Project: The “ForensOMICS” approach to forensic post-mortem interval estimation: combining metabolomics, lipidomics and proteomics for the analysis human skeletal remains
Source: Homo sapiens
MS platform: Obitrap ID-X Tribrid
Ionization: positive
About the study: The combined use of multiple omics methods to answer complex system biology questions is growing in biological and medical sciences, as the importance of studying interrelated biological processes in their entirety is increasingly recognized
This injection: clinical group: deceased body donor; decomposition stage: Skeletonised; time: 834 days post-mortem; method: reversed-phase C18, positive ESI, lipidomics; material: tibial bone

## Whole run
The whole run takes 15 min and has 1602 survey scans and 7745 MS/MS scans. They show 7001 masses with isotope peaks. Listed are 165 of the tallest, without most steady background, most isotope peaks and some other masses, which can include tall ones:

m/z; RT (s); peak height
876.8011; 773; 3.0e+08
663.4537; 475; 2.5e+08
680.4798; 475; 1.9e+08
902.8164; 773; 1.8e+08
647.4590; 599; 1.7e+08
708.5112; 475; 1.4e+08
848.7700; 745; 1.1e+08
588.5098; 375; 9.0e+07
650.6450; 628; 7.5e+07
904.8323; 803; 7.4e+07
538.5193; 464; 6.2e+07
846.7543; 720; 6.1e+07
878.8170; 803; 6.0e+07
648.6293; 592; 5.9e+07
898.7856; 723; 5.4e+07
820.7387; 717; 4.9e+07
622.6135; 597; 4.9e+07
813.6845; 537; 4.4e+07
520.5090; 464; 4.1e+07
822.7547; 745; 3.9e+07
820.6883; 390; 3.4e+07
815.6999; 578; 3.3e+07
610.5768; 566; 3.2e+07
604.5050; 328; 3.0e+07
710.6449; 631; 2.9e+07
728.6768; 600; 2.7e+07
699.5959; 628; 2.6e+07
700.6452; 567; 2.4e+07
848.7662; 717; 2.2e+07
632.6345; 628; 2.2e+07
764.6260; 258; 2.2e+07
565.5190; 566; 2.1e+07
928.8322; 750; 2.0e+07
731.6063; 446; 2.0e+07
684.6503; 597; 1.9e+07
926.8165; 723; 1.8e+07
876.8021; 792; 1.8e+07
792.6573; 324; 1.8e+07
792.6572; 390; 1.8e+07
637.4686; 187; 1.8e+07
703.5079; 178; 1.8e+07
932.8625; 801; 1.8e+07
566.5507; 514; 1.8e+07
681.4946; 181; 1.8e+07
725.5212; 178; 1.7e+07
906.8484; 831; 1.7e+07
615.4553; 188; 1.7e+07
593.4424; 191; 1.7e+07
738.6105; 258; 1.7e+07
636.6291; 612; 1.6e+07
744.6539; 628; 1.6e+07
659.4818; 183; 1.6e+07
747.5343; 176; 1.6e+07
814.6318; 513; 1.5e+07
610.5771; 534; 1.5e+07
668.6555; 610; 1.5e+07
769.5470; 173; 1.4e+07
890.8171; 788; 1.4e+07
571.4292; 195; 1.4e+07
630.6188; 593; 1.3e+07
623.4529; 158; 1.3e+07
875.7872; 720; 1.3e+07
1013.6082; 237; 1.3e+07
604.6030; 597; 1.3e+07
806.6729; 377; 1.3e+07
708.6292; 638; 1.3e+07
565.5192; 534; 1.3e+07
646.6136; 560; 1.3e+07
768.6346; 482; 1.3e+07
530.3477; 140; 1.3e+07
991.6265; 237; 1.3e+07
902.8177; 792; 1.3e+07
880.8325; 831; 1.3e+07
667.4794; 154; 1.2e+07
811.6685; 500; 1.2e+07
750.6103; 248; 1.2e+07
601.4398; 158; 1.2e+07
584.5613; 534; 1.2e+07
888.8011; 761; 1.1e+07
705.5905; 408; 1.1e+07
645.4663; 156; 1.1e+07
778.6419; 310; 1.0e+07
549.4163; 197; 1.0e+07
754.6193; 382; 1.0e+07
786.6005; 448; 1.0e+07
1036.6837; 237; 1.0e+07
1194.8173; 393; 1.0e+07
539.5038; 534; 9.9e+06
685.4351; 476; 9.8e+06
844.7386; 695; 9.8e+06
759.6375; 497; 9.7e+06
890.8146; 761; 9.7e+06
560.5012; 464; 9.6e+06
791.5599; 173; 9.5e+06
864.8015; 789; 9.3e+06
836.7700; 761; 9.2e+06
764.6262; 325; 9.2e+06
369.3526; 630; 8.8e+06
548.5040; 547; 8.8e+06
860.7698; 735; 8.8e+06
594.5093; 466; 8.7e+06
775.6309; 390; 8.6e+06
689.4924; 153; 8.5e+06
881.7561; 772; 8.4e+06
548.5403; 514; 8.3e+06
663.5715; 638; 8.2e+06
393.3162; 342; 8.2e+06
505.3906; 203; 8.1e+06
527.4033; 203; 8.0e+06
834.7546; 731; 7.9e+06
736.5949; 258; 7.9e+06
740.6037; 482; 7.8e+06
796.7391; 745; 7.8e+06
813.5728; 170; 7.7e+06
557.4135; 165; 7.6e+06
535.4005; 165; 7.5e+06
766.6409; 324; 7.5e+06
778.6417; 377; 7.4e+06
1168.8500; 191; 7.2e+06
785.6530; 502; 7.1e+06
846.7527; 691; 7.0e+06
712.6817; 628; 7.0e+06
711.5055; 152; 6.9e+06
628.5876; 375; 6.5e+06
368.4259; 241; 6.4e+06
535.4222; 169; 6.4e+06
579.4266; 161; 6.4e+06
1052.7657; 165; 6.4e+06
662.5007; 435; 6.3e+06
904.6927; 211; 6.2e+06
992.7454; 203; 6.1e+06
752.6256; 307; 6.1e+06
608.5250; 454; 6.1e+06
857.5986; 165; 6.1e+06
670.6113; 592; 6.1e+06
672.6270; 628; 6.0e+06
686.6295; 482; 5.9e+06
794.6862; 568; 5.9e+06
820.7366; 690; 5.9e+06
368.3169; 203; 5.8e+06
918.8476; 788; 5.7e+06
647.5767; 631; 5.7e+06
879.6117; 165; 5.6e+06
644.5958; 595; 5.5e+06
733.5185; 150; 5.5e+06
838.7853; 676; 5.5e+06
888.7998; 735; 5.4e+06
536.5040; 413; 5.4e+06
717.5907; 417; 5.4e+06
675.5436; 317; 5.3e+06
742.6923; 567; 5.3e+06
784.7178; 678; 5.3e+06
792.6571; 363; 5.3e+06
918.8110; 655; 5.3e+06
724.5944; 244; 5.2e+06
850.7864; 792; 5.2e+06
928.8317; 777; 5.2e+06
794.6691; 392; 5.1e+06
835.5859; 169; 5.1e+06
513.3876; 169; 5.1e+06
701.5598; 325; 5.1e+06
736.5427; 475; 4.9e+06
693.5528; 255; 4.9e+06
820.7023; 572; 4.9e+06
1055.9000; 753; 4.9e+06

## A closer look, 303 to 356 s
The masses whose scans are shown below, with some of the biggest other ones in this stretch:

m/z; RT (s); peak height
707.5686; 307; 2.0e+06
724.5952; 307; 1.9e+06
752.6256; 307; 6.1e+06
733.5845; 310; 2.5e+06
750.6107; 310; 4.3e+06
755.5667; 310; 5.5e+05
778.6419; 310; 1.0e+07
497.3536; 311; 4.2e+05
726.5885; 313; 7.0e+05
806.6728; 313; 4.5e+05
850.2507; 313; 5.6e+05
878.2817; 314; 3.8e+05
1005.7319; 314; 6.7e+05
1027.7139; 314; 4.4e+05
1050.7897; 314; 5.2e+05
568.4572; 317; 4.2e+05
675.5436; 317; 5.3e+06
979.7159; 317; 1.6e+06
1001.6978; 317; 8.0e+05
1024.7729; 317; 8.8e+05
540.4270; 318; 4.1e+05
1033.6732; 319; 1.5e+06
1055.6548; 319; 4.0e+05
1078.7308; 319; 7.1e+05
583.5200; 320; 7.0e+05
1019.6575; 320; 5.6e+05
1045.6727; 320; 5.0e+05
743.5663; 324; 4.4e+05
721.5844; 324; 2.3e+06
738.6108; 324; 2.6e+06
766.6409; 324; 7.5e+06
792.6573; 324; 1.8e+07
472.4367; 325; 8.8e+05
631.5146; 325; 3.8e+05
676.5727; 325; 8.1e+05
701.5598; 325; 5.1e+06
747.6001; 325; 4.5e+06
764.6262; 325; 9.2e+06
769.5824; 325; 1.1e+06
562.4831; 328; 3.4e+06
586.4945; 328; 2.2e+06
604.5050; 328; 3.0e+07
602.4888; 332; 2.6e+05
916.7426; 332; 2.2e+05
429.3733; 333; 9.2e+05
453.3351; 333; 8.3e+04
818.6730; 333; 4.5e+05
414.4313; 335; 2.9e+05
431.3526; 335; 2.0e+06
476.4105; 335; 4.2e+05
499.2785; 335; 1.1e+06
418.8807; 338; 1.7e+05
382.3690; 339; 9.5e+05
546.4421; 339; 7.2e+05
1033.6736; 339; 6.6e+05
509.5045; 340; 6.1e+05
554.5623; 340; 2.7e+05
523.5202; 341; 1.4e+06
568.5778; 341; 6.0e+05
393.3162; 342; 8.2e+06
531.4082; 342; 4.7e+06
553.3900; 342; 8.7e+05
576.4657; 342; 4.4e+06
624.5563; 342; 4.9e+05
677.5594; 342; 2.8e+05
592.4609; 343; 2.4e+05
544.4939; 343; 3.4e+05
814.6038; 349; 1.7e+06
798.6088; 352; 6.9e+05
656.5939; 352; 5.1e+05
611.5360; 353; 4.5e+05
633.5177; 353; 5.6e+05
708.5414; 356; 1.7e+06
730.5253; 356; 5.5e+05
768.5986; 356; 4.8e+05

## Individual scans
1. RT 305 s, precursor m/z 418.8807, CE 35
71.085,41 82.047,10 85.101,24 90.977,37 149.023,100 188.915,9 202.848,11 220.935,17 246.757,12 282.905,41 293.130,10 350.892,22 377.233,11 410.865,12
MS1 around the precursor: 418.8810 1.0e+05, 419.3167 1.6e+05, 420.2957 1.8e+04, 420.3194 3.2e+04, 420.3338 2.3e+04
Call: Fragments with one fitting formula: 85.101 C6H13+, 71.085 C5H11+. The spectrum may be mixed.

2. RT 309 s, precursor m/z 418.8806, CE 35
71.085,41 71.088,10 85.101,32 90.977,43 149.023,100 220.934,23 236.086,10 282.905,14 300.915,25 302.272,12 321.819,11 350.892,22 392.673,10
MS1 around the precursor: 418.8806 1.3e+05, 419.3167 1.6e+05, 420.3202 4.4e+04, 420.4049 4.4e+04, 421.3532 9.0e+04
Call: Fragments with one fitting formula: 85.101 C6H13+, 71.085 C5H11+. The spectrum may be mixed.

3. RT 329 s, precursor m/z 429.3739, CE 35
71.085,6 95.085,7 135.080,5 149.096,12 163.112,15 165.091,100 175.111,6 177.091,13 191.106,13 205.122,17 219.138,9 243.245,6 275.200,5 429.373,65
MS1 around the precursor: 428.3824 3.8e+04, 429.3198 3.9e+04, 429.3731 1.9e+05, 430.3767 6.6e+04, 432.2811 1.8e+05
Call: The ion is C29H49O2+. Estimated probability 0.99.
Peak assignments: m/z 71.085 C5H11+ | m/z 95.085 C7H11+ | m/z 135.080 C9H11O+ | m/z 149.096 C10H13O+ | m/z 163.112 C11H15O+ | m/z 165.091 C10H13O2+ | m/z 175.111 C12H15O+ | m/z 177.091 C11H13O2+ | m/z 191.106 C12H15O2+ | m/z 205.122 C13H17O2+ | m/z 219.138 C14H19O2+ | m/z 275.200 C18H27O2+ (C11H22 lost) | m/z 429.373 precursor
Candidates, with the chance of each: Cc1c(C)c2c(c(C)c1O)C=CC(C)(CCCC(C)CCCC(C)CCCC(C)C)O2 as [M+H]+ (0.12) | Tocopherylquinone, CC1=C(C)C(=O)C(CCC(C)(O)CCCC(C)CCCC(C)CCCC(C)C)=C(C)C1=O as [M+H-H2O]+ (0.09) | Cc1c(C)c2c(c(C)c1O)CCC(C)(CCCC(C)CCCC(C)CCCC(C)(C)O)O2 as [M+H-H2O]+ (0.04) | 13-hydroxy-alpha-tocopherol, Cc1c(C)c2c(c(C)c1O)CCC(C)(CCCC(C)CCCC(C)CCCC(C)CO)O2 as [M+H-H2O]+ (0.03) | something else (0.72)

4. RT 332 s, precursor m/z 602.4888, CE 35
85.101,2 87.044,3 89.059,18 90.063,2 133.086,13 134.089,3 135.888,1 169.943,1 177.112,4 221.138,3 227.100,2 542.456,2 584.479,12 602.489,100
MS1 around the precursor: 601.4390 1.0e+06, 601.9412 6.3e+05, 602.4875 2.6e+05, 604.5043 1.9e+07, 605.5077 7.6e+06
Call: Mass differences fit H2O to 584.479. Fragments with one fitting formula: 89.059 C4H9O2+, 87.044 C4H7O2+, 85.101 C6H13+. The spectrum may be mixed.

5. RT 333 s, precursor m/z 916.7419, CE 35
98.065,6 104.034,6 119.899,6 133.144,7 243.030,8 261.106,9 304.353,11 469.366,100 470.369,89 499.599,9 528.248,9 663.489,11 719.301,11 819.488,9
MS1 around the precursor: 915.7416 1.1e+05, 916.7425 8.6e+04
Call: Best ion formula, uncertain: C58H100NaO6+. What was isolated is the M+1 isotope of that ion.

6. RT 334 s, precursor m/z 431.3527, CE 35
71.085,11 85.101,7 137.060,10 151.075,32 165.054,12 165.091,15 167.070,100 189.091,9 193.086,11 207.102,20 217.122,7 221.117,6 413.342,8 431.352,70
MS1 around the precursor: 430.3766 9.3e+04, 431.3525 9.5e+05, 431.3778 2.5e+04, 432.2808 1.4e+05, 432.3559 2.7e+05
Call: The ion is C28H47O3+. Estimated probability 0.99. Likely class: Prenol lipids.
Peak assignments: m/z 71.085 C5H11+ | m/z 85.101 C6H13+ | m/z 137.060 C8H9O2+ | m/z 151.075 C9H11O2+ | m/z 165.054 C9H9O3+ | m/z 165.091 C10H13O2+ | m/z 167.070 C9H11O3+ | m/z 189.091 C12H13O2+ | m/z 193.086 C11H13O3+ | m/z 207.102 C12H15O3+ | m/z 217.122 C14H17O2+ | m/z 221.117 C13H17O3+ | m/z 413.342 C28H45O2+ (H2O lost) | m/z 431.352 precursor

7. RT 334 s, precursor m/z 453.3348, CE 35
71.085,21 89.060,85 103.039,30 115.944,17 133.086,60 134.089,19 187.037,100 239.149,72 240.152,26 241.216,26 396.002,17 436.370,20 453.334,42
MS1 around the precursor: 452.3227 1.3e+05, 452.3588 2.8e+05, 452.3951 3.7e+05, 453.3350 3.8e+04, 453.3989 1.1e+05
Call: The ion is C28H46NaO3+. Another ion of the same compound would help confirm this. Estimated probability 0.92.
Peak assignments: m/z 71.085 C5H11+ | m/z 103.039 C4H7O3+ | m/z 187.037 C9H8NaO3+ | m/z 241.216 C15H29O2+ | m/z 453.334 precursor

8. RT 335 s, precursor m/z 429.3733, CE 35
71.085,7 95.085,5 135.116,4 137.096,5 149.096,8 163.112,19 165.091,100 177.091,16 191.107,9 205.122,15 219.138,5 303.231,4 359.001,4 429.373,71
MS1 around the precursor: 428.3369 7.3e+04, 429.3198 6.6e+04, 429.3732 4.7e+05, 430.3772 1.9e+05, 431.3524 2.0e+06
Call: The ion is C29H49O2+. Estimated probability 0.98.
Peak assignments: m/z 71.085 C5H11+ | m/z 95.085 C7H11+ | m/z 137.096 C9H13O+ | m/z 149.096 C10H13O+ | m/z 163.112 C11H15O+ | m/z 165.091 C10H13O2+ | m/z 177.091 C11H13O2+ | m/z 191.107 C12H15O2+ | m/z 205.122 C13H17O2+ | m/z 219.138 C14H19O2+ | m/z 429.373 precursor

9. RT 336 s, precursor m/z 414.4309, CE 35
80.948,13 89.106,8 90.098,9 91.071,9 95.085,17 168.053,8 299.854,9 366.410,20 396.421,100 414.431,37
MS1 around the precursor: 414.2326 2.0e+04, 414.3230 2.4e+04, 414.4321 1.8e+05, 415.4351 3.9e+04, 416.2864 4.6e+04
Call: The ion is C26H56NO2+. Estimated probability 0.96.
Peak assignments: m/z 95.085 C7H11+ | m/z 366.410 C25H52N+ (CH4O2 lost) | m/z 396.421 C26H54NO+ (H2O lost) | m/z 414.431 precursor

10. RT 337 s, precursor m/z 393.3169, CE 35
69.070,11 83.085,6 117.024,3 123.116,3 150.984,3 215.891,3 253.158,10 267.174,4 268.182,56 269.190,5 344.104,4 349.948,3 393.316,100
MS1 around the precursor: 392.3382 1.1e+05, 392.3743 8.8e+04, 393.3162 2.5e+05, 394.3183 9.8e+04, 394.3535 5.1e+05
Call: The ion is C28H41O+. Estimated probability 0.91. Likely class: Steroids and steroid derivatives.
Peak assignments: m/z 69.070 C5H9+ | m/z 83.085 C6H11+ | m/z 123.116 C9H15+ | m/z 253.158 C18H21O+ (C10H20 lost) | m/z 267.174 C19H23O+ (C9H18 lost) | m/z 268.182 C19H24O+• | m/z 269.190 C19H25O+ (C9H16 lost) | m/z 393.316 precursor
Candidates for C28H40O [M+H]+, with the chance of each: CC(C)C(C)C=CC(C)C1CC=C2C3=C(CCC21C)C1(C)CCC(=O)C=C1CC3 (in silico) (0.10) | something else (0.90)

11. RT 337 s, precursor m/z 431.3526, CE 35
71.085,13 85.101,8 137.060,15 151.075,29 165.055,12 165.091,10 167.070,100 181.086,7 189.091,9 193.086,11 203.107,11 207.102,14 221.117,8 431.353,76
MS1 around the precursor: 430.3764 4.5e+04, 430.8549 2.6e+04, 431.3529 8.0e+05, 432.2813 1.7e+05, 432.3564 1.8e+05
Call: The ion is C28H47O3+. Estimated probability 0.99.
Peak assignments: m/z 71.085 C5H11+ | m/z 85.101 C6H13+ | m/z 137.060 C8H9O2+ | m/z 151.075 C9H11O2+ | m/z 165.055 C9H9O3+ | m/z 165.091 C10H13O2+ | m/z 167.070 C9H11O3+ | m/z 181.086 C10H13O3+ | m/z 189.091 C12H13O2+ | m/z 193.086 C11H13O3+ | m/z 203.107 C13H15O2+ | m/z 207.102 C12H15O3+ | m/z 221.117 C13H17O3+ | m/z 431.353 precursor

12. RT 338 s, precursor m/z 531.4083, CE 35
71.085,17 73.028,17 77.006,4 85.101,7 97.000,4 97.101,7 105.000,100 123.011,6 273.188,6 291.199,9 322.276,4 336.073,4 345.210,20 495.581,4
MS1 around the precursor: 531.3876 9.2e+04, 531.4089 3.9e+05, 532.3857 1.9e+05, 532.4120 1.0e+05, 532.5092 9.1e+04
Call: The ion is C30H59O5S+. Estimated probability 1.00. Likely class: Carboxylic acids and derivatives.
Peak assignments: m/z 71.085 C5H11+ | m/z 73.028 C3H5O2+ | m/z 77.006 C2H5OS+ | m/z 85.101 C6H13+ | m/z 97.101 C7H13+ | m/z 105.000 C3H5O2S+ | m/z 123.011 C3H7O3S+ | m/z 273.188 C15H29O2S+ | m/z 291.199 C15H31O3S+ | m/z 345.210 C18H33O4S+ (C12H26O lost)

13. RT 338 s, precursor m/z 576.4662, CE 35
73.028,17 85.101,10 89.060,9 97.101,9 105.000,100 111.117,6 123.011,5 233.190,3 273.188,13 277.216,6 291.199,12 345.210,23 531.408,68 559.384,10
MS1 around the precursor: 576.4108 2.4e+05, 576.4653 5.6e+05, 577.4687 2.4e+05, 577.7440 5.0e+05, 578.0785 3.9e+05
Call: C32H66NO5S+; most likely C32H62O5S as [M+NH4]+. No structure assigned. Estimated probability 0.93. Likely class: Carboxylic acids and derivatives.
Peak assignments: m/z 73.028 C3H5O2+ | m/z 85.101 C6H13+ | m/z 97.101 C7H13+ | m/z 105.000 C3H5O2S+ | m/z 111.117 C8H15+ | m/z 123.011 C3H7O3S+ | m/z 273.188 C15H29O2S+ | m/z 277.216 C18H29O2+ | m/z 291.199 C15H31O3S+ | m/z 531.408 C30H59O5S+ (C2H7N lost)

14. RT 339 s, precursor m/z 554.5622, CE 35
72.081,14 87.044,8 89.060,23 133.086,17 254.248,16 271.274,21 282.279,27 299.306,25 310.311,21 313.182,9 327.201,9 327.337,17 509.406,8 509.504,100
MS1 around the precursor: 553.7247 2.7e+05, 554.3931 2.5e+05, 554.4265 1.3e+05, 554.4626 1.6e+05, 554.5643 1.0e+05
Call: Mass differences fit C2H7N to 509.504. Fragments with one fitting formula: 89.060 C4H9O2+, 87.044 C4H7O2+, 72.081 C4H10N+. The spectrum may be mixed.

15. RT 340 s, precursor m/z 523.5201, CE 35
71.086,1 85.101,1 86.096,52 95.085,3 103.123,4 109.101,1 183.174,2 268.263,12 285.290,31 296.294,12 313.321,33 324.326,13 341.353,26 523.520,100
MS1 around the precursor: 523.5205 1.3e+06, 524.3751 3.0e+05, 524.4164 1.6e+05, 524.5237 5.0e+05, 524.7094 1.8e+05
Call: C33H67N2O2+; most likely C33H66N2O2 as [M+H]+. No structure assigned. Estimated probability 0.90. Likely class: Fatty Acyls.
Peak assignments: m/z 86.096 C5H12N+ | m/z 95.085 C7H11+ | m/z 103.123 C5H15N2+ | m/z 183.174 C12H23O+ | m/z 268.263 C17H34NO+ | m/z 285.290 C17H37N2O+ | m/z 296.294 C19H38NO+ | m/z 313.321 C19H41N2O+ | m/z 324.326 C21H42NO+ (C12H25NO lost) | m/z 341.353 C21H45N2O+ (C12H22O lost) | m/z 523.520 precursor
Candidates for C33H66N2O2 [M+H]+, with the chance of each: CCCCCCCCCCCCCCCC(=O)NCCCCCNC(=O)CCCCCCCCCCC (in silico) (0.17) | something else (0.83)

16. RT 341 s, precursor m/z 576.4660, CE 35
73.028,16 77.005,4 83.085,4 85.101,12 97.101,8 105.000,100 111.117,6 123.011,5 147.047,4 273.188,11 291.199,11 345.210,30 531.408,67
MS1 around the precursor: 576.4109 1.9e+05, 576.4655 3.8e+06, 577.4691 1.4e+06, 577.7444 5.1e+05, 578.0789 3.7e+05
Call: C32H66NO5S+; most likely C32H62O5S as [M+NH4]+. No structure assigned. Estimated probability 0.95. Likely class: Carboxylic acids and derivatives.
Peak assignments: m/z 73.028 C3H5O2+ | m/z 83.085 C6H11+ | m/z 85.101 C6H13+ | m/z 97.101 C7H13+ | m/z 105.000 C3H5O2S+ | m/z 111.117 C8H15+ | m/z 123.011 C3H7O3S+ | m/z 147.047 C6H11O2S+ | m/z 273.188 C15H29O2S+ | m/z 291.199 C15H31O3S+ | m/z 531.408 C30H59O5S+ (C2H7N lost)

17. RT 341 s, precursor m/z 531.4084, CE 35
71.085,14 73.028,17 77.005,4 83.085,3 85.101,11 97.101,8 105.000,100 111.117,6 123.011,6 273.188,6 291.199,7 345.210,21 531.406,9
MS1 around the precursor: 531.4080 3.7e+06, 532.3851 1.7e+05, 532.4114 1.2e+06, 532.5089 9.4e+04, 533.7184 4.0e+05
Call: Elutes with scan 13, whose fragments include this mass, so it may be a piece broken off in the ion source. Going by this scan only: The ion is C30H59O5S+. Estimated probability 1.00.
Peak assignments: m/z 71.085 C5H11+ | m/z 73.028 C3H5O2+ | m/z 77.005 C2H5OS+ | m/z 85.101 C6H13+ | m/z 97.101 C7H13+ | m/z 105.000 C3H5O2S+ | m/z 111.117 C8H15+ | m/z 123.011 C3H7O3S+ | m/z 273.188 C15H29O2S+ | m/z 291.199 C15H31O3S+ | m/z 345.210 C18H33O4S+ (C12H26O lost) | m/z 531.406 precursor

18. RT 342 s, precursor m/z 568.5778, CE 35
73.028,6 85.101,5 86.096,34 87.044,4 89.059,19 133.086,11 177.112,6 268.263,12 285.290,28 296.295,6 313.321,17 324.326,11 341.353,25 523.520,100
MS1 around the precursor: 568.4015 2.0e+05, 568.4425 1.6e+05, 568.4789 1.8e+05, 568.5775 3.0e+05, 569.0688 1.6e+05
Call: Mass differences fit C2H7N to 523.520. Fragments with one fitting formula: 89.059 C4H9O2+, 86.096 C5H12N+, 85.101 C6H13+, 73.028 C3H5O2+. The spectrum may be mixed.

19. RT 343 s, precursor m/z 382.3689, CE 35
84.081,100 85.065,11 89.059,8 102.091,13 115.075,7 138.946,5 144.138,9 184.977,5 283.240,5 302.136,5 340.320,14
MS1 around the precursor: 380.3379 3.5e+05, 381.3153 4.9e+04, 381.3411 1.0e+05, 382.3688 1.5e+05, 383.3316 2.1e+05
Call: Best ion formula, uncertain: C24H48NO2+. Estimated probability 0.65.
Peak assignments: m/z 84.081 C5H10N+ | m/z 85.065 C5H9O+ | m/z 102.091 C5H12NO+ | m/z 115.075 C6H11O2+ | m/z 144.138 C8H18NO+ | m/z 340.320 C21H42NO2+ (C3H6 lost)

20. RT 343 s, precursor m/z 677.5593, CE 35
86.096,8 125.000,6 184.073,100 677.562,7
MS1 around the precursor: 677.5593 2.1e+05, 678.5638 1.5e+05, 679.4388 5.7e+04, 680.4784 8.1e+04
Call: Fragments are those of a sphingomyelin. Mass fits SM 32:0;O2, C37H77N2O6P, as [M+H]+.
Peak assignments: m/z 86.096 C5H12N+ | m/z 125.000 C2H6O4P+ | m/z 184.073 C5H15NO4P+ | m/z 677.562 precursor

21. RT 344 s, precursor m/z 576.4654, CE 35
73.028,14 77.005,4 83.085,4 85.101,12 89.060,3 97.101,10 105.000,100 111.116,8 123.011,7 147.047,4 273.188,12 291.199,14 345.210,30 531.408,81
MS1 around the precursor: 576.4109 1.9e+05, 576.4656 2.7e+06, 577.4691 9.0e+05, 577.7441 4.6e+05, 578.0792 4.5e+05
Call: C32H66NO5S+; most likely C32H62O5S as [M+NH4]+. No structure assigned. Estimated probability 0.94.
Peak assignments: m/z 73.028 C3H5O2+ | m/z 77.005 C2H5OS+ | m/z 83.085 C6H11+ | m/z 85.101 C6H13+ | m/z 97.101 C7H13+ | m/z 105.000 C3H5O2S+ | m/z 111.116 C8H15+ | m/z 123.011 C3H7O3S+ | m/z 273.188 C15H29O2S+ | m/z 291.199 C15H31O3S+ | m/z 531.408 C30H59O5S+ (C2H7N lost)

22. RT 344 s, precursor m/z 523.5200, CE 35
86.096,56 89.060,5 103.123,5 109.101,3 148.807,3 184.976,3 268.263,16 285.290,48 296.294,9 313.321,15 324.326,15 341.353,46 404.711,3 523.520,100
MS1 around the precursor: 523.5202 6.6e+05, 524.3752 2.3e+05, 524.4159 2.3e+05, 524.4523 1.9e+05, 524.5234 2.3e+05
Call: C33H67N2O2+; most likely C33H66N2O2 as [M+H]+. No structure assigned. Estimated probability 0.90. Likely class: Fatty Acyls.
Peak assignments: m/z 86.096 C5H12N+ | m/z 103.123 C5H15N2+ | m/z 109.101 C8H13+ | m/z 268.263 C17H34NO+ | m/z 285.290 C17H37N2O+ | m/z 296.294 C19H38NO+ | m/z 313.321 C19H41N2O+ | m/z 324.326 C21H42NO+ (C12H25NO lost) | m/z 341.353 C21H45N2O+ (C12H22O lost) | m/z 523.520 precursor
Candidates for C33H66N2O2 [M+H]+, with the chance of each: CCCCCCCCCCCCCCCC(=O)NCCCCCNC(=O)CCCCCCCCCCC (in silico) (0.17) | something else (0.83)

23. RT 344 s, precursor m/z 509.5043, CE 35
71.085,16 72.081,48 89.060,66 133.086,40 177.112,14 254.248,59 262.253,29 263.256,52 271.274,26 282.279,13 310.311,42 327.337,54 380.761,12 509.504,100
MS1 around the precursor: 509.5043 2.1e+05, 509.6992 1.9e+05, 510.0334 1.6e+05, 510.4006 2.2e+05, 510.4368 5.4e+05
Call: Best ion formula, uncertain: C32H65N2O2+. This spectrum alone may not be enough to confirm it. Estimated probability 0.66. The spectrum may be mixed.
Peak assignments: m/z 71.085 C5H11+ | m/z 72.081 C4H10N+ | m/z 254.248 C16H32NO+ | m/z 262.253 C18H32N+ | m/z 271.274 C16H35N2O+ | m/z 282.279 C18H36NO+ | m/z 310.311 C20H40NO+ (C12H25NO lost) | m/z 327.337 C20H43N2O+ (C12H22O lost) | m/z 509.504 precursor
Candidates for C32H64N2O2 [M+H]+, with the chance of each: N-[2-(tetradecanoylamino)ethyl]hexadecanamide, CCCCCCCCCCCCCCCC(=O)NCCNC(=O)CCCCCCCCCCCCC (0.38) | something else (0.62)

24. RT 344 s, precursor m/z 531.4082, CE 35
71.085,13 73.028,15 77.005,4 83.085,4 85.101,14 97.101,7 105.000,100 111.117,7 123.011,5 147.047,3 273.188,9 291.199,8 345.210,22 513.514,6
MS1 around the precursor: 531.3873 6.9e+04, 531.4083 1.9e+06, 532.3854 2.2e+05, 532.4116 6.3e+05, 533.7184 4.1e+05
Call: Comes out with scan 13, whose fragments include this mass, so it may be a piece formed before the scan. From this scan alone: The ion is C30H59O5S+. Estimated probability 1.00. Likely class: Carboxylic acids and derivatives.
Peak assignments: m/z 71.085 C5H11+ | m/z 73.028 C3H5O2+ | m/z 77.005 C2H5OS+ | m/z 83.085 C6H11+ | m/z 85.101 C6H13+ | m/z 97.101 C7H13+ | m/z 105.000 C3H5O2S+ | m/z 111.117 C8H15+ | m/z 123.011 C3H7O3S+ | m/z 273.188 C15H29O2S+ | m/z 291.199 C15H31O3S+ | m/z 345.210 C18H33O4S+ (C12H26O lost)

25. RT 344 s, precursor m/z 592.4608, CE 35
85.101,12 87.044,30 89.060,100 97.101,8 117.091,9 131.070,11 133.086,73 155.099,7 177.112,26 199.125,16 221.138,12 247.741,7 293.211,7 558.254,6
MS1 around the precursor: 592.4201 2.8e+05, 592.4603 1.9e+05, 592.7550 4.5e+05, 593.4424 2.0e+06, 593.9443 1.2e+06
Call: Fragments with one fitting formula: 131.070 C6H11O3+, 117.091 C6H13O2+, 97.101 C7H13+, 89.060 C4H9O2+, 87.044 C4H7O2+, 85.101 C6H13+. The spectrum may be mixed.

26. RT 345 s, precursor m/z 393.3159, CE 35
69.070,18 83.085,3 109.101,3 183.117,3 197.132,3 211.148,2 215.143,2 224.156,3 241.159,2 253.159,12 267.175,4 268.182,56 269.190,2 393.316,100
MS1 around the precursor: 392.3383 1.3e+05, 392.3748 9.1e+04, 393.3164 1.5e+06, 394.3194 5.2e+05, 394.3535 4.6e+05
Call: Tentatively Ergosta-4,6,8(14),22-tetraen-3-one, CC(C)C(C)C=CC(C)C1CCC2=C3C=CC4=CC(=O)CCC4(C)C3CCC21C (C28H40O, [M+H]+). Estimated probability 0.67.
Peak assignments: m/z 69.070 C5H9+ | m/z 83.085 C6H11+ | m/z 109.101 C8H13+ | m/z 183.117 C14H15+ | m/z 197.132 C15H17+ (C13H24O lost) | m/z 211.148 C16H19+ (C12H22O lost) | m/z 241.159 C17H21O+ (C11H20 lost) | m/z 253.159 C18H21O+ (C10H20 lost) | m/z 267.175 C19H23O+ (C9H18 lost) | m/z 268.182 C19H24O+• | m/z 393.316 precursor
Candidates for C28H40O [M+H]+, with the chance of each: Ergosta-4,6,8(14),22-tetraen-3-one, CC(C)C(C)C=CC(C)C1CCC2=C3C=CC4=CC(=O)CCC4(C)C3CCC21C (0.67) | something else (0.33)

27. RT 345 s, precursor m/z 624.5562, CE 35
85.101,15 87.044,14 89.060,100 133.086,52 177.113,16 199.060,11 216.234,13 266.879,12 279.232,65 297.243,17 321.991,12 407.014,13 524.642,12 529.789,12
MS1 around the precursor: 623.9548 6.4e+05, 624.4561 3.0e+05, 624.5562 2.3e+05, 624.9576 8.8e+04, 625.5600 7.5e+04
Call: Fragments with one fitting formula: 89.060 C4H9O2+, 87.044 C4H7O2+, 85.101 C6H13+. The spectrum may be mixed.

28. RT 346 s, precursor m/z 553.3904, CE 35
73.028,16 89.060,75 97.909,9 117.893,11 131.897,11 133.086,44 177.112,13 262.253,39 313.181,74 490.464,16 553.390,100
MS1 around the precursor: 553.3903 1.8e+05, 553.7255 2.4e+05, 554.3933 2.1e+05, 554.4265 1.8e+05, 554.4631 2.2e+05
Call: Fragments with one fitting formula: 89.060 C4H9O2+, 73.028 C3H5O2+. The spectrum may be mixed.

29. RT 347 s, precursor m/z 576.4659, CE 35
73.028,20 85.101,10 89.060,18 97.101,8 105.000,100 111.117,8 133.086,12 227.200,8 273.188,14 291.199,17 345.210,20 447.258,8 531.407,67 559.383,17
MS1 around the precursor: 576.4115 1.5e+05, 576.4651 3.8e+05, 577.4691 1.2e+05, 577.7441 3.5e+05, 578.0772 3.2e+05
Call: C32H66NO5S+; most likely C32H62O5S as [M+NH4]+. No structure assigned. Estimated probability 0.91. Likely class: Carboxylic acids and derivatives.
Peak assignments: m/z 73.028 C3H5O2+ | m/z 85.101 C6H13+ | m/z 97.101 C7H13+ | m/z 105.000 C3H5O2S+ | m/z 111.117 C8H15+ | m/z 227.200 C14H27O2+ | m/z 273.188 C15H29O2S+ | m/z 291.199 C15H31O3S+ | m/z 531.407 C30H59O5S+ (C2H7N lost)

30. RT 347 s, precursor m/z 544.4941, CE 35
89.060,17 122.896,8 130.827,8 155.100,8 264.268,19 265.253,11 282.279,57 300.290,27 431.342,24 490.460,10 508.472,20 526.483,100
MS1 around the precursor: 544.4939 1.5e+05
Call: Tentatively the lipid Cer 32:0;O4 (C32H65NO5, [M+H]+). Estimated probability 0.64.
Peak assignments: m/z 264.268 C18H34N+ | m/z 265.253 C18H33O+ | m/z 282.279 C18H36NO+ | m/z 300.290 C18H38NO2+ | m/z 490.460 C32H60NO2+ (3 H2O lost) | m/z 508.472 C32H62NO3+ (2 H2O lost) | m/z 526.483 C32H64NO4+ (H2O lost)

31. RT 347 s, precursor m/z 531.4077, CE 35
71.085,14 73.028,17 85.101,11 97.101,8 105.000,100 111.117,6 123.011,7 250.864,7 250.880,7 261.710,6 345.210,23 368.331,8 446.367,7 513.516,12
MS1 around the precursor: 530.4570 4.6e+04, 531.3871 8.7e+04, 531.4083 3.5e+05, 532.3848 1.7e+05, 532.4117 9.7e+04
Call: Appears at about the same time as scan 13, whose fragments include this mass, so it may be a piece formed before the scan. Going by this scan only: C30H59O5S+; most likely C30H58O5S as [M+H]+. No structure assigned. Estimated probability 0.94.
Peak assignments: m/z 71.085 C5H11+ | m/z 73.028 C3H5O2+ | m/z 85.101 C6H13+ | m/z 97.101 C7H13+ | m/z 105.000 C3H5O2S+ | m/z 111.117 C8H15+ | m/z 123.011 C3H7O3S+ | m/z 345.210 C18H33O4S+ (C12H26O lost)

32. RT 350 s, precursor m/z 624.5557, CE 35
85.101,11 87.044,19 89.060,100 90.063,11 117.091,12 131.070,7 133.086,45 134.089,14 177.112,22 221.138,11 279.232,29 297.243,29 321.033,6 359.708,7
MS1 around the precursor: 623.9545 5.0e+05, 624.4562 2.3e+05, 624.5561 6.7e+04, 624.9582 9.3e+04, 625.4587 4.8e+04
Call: Fragments with one fitting formula: 131.070 C6H11O3+, 117.091 C6H13O2+, 89.060 C4H9O2+, 87.044 C4H7O2+, 85.101 C6H13+. The spectrum may be mixed.

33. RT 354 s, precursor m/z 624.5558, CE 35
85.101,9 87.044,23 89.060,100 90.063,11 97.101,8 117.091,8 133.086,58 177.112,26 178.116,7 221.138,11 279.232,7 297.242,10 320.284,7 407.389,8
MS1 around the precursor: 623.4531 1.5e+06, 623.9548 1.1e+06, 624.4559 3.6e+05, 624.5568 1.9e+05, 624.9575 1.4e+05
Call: Fragments with one fitting formula: 117.091 C6H13O2+, 97.101 C7H13+, 89.060 C4H9O2+, 87.044 C4H7O2+, 85.101 C6H13+. The spectrum may be mixed.

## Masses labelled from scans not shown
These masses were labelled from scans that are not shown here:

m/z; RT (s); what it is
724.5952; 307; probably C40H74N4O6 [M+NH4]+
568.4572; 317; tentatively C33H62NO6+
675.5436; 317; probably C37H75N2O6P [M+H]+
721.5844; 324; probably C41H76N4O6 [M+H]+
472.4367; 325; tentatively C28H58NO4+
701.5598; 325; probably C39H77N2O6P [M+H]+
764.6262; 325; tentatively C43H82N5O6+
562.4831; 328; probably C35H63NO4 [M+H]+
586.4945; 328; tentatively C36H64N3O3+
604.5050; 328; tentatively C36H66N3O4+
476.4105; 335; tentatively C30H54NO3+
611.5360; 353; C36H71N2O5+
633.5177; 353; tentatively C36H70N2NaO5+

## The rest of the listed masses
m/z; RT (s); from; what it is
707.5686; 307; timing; probably [M+H]+ of the molecule that gives 724.5952 (C40H74N4O6)
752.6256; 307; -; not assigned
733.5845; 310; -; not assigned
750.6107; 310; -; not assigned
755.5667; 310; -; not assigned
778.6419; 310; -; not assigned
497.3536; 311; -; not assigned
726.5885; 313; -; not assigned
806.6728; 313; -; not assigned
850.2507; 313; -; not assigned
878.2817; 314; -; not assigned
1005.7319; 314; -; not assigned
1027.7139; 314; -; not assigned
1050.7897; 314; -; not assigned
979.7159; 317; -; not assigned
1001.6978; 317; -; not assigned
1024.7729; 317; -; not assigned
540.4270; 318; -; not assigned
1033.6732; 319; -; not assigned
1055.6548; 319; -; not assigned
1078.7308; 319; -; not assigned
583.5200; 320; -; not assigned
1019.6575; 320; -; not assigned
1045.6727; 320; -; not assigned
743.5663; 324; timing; probably [M+Na]+ of the molecule that gives 721.5844 (C41H76N4O6)
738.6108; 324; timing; probably [M+NH4]+ of the molecule that gives 721.5844 (C41H76N4O6)
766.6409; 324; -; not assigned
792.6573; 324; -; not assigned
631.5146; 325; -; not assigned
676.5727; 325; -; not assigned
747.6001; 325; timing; probably [M+H]+ of the molecule that gives 764.6262 (tentatively C43H78N4O6)
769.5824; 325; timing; probably [M+Na]+ of the molecule that gives 764.6262 (tentatively C43H78N4O6)
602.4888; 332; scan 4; not assigned
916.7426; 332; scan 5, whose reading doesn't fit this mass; not assigned
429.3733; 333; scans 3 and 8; C29H49O2+
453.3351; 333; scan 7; probably C28H46NaO3+
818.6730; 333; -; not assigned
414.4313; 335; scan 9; C26H56NO2+
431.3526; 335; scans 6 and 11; C28H47O3+
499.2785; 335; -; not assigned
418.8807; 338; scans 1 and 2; not assigned
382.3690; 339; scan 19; tentatively C24H48NO2+
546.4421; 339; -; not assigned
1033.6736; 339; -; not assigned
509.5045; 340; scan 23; tentatively C32H65N2O2+ (the spectrum may be mixed)
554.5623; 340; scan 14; not assigned
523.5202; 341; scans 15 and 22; probably C33H66N2O2 [M+H]+
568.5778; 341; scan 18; not assigned
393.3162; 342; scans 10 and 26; tentatively Ergosta-4,6,8(14),22-tetraen-3-one, C28H40O [M+H]+
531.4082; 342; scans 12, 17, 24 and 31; probably C30H58O5S [M+H]+
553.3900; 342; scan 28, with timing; probably [M+Na]+ of the molecule that gives 531.4082 (C30H58O5S)
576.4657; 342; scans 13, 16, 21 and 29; probably C32H62O5S [M+NH4]+
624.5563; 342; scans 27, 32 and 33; not assigned
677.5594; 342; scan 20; SM 32:0;O2, C37H77N2O6P [M+H]+
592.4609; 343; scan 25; not assigned
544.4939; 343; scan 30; tentatively Cer 32:0;O4, C32H65NO5 [M+H]+
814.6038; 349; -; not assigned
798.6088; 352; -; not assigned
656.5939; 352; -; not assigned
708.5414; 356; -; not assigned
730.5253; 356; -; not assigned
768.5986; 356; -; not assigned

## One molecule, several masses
- At 307 s, 2 masses probably come from one molecule, C40H74N4O6: 724.5952 [M+NH4]+ and 707.5686 [M+H]+.
- At 324 s, 3 masses probably come from one molecule, C41H76N4O6: 721.5844 [M+H]+, 743.5663 [M+Na]+ and 738.6108 [M+NH4]+.
- At 325 s, 3 masses probably come from one molecule, C43H78N4O6: 764.6262 [M+NH4]+, 747.6001 [M+H]+ and 769.5824 [M+Na]+.
- At 342 s, 2 masses probably come from one molecule, C30H58O5S: 531.4082 [M+H]+ and 553.3900 [M+Na]+.